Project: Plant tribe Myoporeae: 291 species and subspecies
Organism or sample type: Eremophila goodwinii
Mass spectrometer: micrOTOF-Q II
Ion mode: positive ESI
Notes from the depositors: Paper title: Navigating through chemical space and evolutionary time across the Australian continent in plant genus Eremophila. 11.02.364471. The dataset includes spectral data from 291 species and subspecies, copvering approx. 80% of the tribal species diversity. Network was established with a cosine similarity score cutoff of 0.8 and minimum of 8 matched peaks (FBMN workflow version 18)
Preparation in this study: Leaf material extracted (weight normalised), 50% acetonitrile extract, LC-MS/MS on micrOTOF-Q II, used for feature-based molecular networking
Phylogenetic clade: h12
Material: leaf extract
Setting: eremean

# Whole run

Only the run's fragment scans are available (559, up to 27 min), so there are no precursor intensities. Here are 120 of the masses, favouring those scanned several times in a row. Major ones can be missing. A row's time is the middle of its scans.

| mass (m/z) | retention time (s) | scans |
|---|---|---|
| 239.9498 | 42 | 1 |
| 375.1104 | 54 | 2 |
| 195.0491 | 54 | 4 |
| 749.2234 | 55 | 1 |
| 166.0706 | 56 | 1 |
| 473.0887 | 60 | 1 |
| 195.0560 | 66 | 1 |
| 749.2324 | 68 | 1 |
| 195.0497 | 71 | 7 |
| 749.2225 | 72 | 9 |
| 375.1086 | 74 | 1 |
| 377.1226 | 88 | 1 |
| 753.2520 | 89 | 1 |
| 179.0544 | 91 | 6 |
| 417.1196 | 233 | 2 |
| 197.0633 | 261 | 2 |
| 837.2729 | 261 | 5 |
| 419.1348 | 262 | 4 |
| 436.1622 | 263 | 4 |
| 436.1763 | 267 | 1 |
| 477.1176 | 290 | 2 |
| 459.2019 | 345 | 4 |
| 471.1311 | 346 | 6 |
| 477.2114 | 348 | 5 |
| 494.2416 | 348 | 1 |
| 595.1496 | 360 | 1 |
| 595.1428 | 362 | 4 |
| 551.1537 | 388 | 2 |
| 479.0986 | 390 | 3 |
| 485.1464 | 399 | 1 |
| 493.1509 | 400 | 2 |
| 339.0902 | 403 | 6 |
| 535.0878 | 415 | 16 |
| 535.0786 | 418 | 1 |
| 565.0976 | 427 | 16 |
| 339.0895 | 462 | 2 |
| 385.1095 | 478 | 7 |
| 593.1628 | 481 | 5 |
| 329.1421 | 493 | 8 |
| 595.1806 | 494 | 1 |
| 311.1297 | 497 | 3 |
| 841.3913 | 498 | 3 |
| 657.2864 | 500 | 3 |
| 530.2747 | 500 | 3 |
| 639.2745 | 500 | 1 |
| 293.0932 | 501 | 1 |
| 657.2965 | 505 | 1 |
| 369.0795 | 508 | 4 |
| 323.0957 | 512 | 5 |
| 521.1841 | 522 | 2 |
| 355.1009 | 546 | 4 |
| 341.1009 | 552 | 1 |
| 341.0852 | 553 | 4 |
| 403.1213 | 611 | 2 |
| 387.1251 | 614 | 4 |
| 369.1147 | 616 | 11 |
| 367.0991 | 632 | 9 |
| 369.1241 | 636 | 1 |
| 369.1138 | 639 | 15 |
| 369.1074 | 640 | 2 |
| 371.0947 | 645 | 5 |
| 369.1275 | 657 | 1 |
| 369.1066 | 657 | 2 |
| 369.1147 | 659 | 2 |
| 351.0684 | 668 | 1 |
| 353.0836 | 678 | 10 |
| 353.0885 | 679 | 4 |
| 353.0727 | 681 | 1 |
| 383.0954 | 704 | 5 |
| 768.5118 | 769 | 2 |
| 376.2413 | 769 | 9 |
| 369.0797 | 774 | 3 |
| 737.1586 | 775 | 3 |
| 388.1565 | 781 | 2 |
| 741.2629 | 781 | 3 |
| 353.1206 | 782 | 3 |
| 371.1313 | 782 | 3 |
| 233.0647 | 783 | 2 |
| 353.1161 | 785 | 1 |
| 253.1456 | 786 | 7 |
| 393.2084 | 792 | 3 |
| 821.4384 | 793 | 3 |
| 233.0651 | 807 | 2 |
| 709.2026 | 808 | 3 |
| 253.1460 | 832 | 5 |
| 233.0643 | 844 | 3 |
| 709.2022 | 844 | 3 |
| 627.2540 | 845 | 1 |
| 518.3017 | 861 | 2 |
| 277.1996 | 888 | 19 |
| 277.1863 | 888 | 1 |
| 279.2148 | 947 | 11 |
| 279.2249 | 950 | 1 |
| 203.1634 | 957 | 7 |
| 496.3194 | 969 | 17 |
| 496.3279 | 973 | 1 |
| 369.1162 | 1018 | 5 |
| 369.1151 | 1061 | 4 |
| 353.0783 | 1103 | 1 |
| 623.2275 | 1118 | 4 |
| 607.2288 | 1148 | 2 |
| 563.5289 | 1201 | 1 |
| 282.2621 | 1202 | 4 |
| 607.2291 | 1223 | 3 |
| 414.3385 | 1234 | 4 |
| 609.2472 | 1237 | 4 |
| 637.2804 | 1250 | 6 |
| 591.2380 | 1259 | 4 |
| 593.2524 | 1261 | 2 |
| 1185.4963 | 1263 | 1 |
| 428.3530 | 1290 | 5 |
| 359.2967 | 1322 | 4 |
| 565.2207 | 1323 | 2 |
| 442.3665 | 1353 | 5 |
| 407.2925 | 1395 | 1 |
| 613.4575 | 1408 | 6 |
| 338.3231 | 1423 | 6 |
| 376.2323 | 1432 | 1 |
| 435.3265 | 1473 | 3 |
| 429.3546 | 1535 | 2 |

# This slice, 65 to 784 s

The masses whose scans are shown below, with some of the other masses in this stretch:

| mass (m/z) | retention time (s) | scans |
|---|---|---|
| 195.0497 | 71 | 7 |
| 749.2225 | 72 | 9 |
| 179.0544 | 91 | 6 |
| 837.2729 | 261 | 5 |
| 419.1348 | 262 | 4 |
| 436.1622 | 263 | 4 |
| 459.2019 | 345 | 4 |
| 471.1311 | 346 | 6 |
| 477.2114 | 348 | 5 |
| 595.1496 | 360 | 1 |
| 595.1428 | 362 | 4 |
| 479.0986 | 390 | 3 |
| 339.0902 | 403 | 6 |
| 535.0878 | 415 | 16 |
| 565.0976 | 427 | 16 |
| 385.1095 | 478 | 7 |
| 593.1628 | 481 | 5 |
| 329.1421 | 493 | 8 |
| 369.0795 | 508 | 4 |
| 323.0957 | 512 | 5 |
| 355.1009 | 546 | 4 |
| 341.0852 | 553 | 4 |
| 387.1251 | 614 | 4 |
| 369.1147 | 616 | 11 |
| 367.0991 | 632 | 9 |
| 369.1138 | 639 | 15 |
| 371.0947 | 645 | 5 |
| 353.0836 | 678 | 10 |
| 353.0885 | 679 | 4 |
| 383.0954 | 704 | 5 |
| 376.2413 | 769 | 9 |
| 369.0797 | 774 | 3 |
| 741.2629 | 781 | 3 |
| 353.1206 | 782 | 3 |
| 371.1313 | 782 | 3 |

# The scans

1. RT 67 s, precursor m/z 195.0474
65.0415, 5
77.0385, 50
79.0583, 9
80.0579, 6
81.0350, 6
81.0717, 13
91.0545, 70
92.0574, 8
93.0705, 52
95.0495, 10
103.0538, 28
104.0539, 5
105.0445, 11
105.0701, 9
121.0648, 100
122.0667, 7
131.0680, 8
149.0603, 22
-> Best ion formula, uncertain: C10H11O2S+.
Peaks: 77.0385: C6H5+; 81.0350: C5H5O+; 81.0717: C6H9+; 91.0545: C7H7+; 93.0705: C7H9+; 95.0495: C6H7O+ (loss of C4H4OS); 103.0538: C8H7+ (loss of C2H4O2S); 105.0701: C8H9+ (loss of C2H2O2S); 121.0648: C8H9O+ (loss of C2H2OS); 149.0603: C9H9O2+ (loss of CH2S)

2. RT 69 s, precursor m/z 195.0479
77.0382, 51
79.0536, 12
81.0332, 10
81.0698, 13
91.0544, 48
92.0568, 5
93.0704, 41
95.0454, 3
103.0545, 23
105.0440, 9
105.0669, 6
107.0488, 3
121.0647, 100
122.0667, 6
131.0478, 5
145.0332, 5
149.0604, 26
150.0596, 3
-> Best ion formula, uncertain: C10H11O2S+.
Peaks: 77.0382: C6H5+; 79.0536: C6H7+; 81.0332: C5H5O+; 81.0698: C6H9+; 91.0544: C7H7+; 93.0704: C7H9+; 103.0545: C8H7+ (loss of C2H4O2S); 121.0647: C8H9O+ (loss of C2H2OS); 131.0478: C9H7O+ (loss of CH4OS); 145.0332: C6H9O2S+ (loss of C4H2); 149.0604: C9H9O2+ (loss of CH2S)

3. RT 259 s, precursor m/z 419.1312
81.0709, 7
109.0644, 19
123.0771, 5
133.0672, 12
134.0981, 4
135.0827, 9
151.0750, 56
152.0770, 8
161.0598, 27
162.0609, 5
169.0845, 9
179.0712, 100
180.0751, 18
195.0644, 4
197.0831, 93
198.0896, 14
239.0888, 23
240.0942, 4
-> Best ion formula, uncertain: C21H23O9+.
Peaks: 81.0709: C6H9+; 109.0644: C7H9O+; 151.0750: C9H11O2+; 161.0598: C10H9O2+; 169.0845: C9H13O3+; 179.0712: C10H11O3+; 239.0888: C12H15O5+

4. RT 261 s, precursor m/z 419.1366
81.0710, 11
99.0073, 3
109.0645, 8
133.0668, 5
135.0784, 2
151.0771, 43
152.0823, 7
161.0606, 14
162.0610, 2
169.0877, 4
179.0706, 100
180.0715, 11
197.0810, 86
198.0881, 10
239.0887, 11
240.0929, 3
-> Best ion formula, uncertain: C21H23O9+.
Peaks: 81.0710: C6H9+; 109.0645: C7H9O+; 151.0771: C9H11O2+; 161.0606: C10H9O2+; 179.0706: C10H11O3+; 197.0810: C10H13O4+; 239.0887: C12H15O5+

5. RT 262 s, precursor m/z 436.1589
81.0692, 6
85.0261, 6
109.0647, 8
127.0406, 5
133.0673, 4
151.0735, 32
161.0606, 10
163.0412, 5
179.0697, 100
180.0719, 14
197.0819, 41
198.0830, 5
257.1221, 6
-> Best ion formula, uncertain: C21H26NO9+. This ion alone may not settle the call.
Peaks: 81.0692: C6H9+; 109.0647: C7H9O+; 127.0406: C6H7O3+; 151.0735: C9H11O2+; 161.0606: C10H9O2+; 179.0697: C10H11O3+; 197.0819: C10H13O4+

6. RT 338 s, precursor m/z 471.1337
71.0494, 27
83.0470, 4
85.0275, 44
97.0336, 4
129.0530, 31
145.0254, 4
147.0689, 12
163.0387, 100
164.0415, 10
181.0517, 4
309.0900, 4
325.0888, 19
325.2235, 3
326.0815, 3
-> Reads as metal adduct ion.

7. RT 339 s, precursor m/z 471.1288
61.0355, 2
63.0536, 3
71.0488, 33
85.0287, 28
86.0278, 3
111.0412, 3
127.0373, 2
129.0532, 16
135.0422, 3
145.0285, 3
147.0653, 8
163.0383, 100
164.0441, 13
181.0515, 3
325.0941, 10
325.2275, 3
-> Reads as metal adduct ion.

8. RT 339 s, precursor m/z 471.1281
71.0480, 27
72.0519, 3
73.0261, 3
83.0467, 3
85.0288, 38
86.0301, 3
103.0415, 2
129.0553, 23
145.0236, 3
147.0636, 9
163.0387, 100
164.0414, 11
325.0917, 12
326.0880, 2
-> Reads as metal adduct ion.

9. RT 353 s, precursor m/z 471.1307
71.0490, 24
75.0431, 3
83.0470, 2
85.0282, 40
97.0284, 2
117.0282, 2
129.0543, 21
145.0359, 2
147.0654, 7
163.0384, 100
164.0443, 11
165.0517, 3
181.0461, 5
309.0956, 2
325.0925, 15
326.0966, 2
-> Reads as metal adduct ion.

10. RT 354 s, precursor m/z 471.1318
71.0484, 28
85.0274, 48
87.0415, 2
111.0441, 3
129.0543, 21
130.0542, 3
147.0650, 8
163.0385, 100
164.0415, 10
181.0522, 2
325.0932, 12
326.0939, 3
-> Reads as metal adduct ion.

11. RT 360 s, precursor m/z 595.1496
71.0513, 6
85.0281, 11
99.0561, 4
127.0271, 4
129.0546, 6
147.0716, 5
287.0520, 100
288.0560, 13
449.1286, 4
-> Tentatively Tiliroside, O=C(C=Cc1ccc(O)cc1)OCC1OC(Oc2c(-c3ccc(O)cc3)oc3cc(O)cc(O)c3c2=O)C(O)C(O)C1O or a related isomer (C30H26O13, [M+H]+).
Peaks: 85.0281: C4H5O2+; 129.0546: C6H9O3+
Structure candidates for C30H26O13 [M+H]+, most likely first: Tiliroside, O=C(C=Cc1ccc(O)cc1)OCC1OC(Oc2c(-c3ccc(O)cc3)oc3cc(O)cc(O)c3c2=O)C(O)C(O)C1O 0.38; other 0.62

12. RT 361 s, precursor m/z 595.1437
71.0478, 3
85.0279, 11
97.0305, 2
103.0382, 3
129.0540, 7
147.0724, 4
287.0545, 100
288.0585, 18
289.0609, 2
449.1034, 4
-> Tentatively Tiliroside, O=C(C=Cc1ccc(O)cc1)OCC1OC(Oc2c(-c3ccc(O)cc3)oc3cc(O)cc(O)c3c2=O)C(O)C(O)C1O or a related isomer (C30H26O13, [M+H]+).
Peaks: 85.0279: C4H5O2+; 129.0540: C6H9O3+; 287.0545: C15H11O6+
Structure candidates for C30H26O13 [M+H]+, most likely first: Tiliroside, O=C(C=Cc1ccc(O)cc1)OCC1OC(Oc2c(-c3ccc(O)cc3)oc3cc(O)cc(O)c3c2=O)C(O)C(O)C1O 0.38; other 0.62

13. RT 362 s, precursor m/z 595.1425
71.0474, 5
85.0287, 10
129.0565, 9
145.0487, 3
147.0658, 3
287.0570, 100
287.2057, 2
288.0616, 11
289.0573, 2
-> Tentatively Tiliroside, O=C(C=Cc1ccc(O)cc1)OCC1OC(Oc2c(-c3ccc(O)cc3)oc3cc(O)cc(O)c3c2=O)C(O)C(O)C1O or a related isomer (C30H26O13, [M+H]+).
Peaks: 71.0474: C4H7O+; 85.0287: C4H5O2+; 287.0570: C15H11O6+
Structure candidates for C30H26O13 [M+H]+, most likely first: Tiliroside, O=C(C=Cc1ccc(O)cc1)OCC1OC(Oc2c(-c3ccc(O)cc3)oc3cc(O)cc(O)c3c2=O)C(O)C(O)C1O 0.38; other 0.62

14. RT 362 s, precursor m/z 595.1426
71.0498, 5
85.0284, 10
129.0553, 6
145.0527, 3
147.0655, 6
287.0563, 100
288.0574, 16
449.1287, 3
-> Tentatively Tiliroside, O=C(C=Cc1ccc(O)cc1)OCC1OC(Oc2c(-c3ccc(O)cc3)oc3cc(O)cc(O)c3c2=O)C(O)C(O)C1O or a related isomer (C30H26O13, [M+H]+).
Peaks: 71.0498: C4H7O+; 85.0284: C4H5O2+; 129.0553: C6H9O3+; 147.0655: C6H11O4+; 287.0563: C15H11O6+
Structure candidates for C30H26O13 [M+H]+, most likely first: Tiliroside, O=C(C=Cc1ccc(O)cc1)OCC1OC(Oc2c(-c3ccc(O)cc3)oc3cc(O)cc(O)c3c2=O)C(O)C(O)C1O 0.38; other 0.62

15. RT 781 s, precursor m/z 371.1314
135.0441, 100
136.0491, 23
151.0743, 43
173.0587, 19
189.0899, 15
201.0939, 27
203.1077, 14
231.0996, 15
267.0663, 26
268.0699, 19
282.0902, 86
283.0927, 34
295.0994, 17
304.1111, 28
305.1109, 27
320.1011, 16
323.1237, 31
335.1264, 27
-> Likely calcium adduct ion: CaC18H23N2O4+.

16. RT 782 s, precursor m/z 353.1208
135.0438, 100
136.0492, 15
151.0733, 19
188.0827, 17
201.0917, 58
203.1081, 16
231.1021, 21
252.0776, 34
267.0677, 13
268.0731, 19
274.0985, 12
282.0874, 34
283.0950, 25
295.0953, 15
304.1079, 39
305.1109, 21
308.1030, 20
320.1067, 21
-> Likely calcium adduct ion: CaC18H21N2O3+.

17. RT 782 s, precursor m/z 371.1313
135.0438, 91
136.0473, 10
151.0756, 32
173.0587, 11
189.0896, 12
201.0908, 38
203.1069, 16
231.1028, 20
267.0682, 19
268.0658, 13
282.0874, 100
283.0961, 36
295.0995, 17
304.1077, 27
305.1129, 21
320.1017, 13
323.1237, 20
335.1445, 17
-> Likely calcium adduct ion: CaC18H23N2O4+.

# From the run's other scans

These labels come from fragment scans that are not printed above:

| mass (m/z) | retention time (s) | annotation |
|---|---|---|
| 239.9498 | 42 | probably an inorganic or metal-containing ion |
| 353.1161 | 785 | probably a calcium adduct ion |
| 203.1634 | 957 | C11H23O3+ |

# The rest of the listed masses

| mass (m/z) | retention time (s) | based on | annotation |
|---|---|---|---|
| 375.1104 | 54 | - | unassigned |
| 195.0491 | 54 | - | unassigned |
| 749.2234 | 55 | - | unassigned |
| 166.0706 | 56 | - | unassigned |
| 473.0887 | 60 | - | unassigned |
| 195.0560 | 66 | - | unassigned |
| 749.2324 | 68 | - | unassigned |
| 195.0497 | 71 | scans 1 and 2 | tentatively C10H11O2S+ |
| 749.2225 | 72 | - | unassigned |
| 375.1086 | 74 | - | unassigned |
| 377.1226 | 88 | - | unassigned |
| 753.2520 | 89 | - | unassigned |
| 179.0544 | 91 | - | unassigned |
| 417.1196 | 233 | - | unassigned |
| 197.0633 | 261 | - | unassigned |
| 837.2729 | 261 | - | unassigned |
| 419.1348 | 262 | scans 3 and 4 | tentatively C21H23O9+ |
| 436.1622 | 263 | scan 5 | tentatively C21H26NO9+ |
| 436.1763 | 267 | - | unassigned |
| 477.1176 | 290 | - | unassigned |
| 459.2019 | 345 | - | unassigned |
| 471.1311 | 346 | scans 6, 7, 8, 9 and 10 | probably a metal adduct ion |
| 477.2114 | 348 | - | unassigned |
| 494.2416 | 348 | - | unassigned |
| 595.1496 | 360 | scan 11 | tentatively Tiliroside or an isomer, C30H26O13 [M+H]+ |
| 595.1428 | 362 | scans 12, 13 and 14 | tentatively Tiliroside or an isomer, C30H26O13 [M+H]+ |
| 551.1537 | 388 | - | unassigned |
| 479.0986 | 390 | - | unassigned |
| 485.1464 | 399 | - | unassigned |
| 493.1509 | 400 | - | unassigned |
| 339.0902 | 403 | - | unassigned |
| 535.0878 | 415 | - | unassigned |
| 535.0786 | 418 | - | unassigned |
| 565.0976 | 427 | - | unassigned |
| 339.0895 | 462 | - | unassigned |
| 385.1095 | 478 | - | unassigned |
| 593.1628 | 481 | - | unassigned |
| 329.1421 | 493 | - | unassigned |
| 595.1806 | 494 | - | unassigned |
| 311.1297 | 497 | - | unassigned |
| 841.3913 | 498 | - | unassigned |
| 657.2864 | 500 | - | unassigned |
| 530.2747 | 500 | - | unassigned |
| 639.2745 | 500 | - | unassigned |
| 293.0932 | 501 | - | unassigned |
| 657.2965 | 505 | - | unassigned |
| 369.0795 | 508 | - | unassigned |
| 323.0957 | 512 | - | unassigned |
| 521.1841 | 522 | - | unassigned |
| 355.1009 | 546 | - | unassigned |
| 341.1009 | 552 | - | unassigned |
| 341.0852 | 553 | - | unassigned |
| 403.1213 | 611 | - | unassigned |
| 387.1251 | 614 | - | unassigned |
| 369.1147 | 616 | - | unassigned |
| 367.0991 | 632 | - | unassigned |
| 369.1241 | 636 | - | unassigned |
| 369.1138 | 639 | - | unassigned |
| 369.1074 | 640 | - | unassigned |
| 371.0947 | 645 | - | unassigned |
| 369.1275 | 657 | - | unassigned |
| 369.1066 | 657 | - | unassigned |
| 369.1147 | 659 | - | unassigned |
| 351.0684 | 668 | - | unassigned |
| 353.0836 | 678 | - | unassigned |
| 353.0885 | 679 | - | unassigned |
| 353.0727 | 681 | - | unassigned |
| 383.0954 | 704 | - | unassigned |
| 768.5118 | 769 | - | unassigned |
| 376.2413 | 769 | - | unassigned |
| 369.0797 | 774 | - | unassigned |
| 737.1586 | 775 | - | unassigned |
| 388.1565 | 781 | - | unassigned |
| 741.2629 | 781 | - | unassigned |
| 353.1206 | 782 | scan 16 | probably a calcium adduct ion |
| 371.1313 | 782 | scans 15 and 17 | probably a calcium adduct ion |
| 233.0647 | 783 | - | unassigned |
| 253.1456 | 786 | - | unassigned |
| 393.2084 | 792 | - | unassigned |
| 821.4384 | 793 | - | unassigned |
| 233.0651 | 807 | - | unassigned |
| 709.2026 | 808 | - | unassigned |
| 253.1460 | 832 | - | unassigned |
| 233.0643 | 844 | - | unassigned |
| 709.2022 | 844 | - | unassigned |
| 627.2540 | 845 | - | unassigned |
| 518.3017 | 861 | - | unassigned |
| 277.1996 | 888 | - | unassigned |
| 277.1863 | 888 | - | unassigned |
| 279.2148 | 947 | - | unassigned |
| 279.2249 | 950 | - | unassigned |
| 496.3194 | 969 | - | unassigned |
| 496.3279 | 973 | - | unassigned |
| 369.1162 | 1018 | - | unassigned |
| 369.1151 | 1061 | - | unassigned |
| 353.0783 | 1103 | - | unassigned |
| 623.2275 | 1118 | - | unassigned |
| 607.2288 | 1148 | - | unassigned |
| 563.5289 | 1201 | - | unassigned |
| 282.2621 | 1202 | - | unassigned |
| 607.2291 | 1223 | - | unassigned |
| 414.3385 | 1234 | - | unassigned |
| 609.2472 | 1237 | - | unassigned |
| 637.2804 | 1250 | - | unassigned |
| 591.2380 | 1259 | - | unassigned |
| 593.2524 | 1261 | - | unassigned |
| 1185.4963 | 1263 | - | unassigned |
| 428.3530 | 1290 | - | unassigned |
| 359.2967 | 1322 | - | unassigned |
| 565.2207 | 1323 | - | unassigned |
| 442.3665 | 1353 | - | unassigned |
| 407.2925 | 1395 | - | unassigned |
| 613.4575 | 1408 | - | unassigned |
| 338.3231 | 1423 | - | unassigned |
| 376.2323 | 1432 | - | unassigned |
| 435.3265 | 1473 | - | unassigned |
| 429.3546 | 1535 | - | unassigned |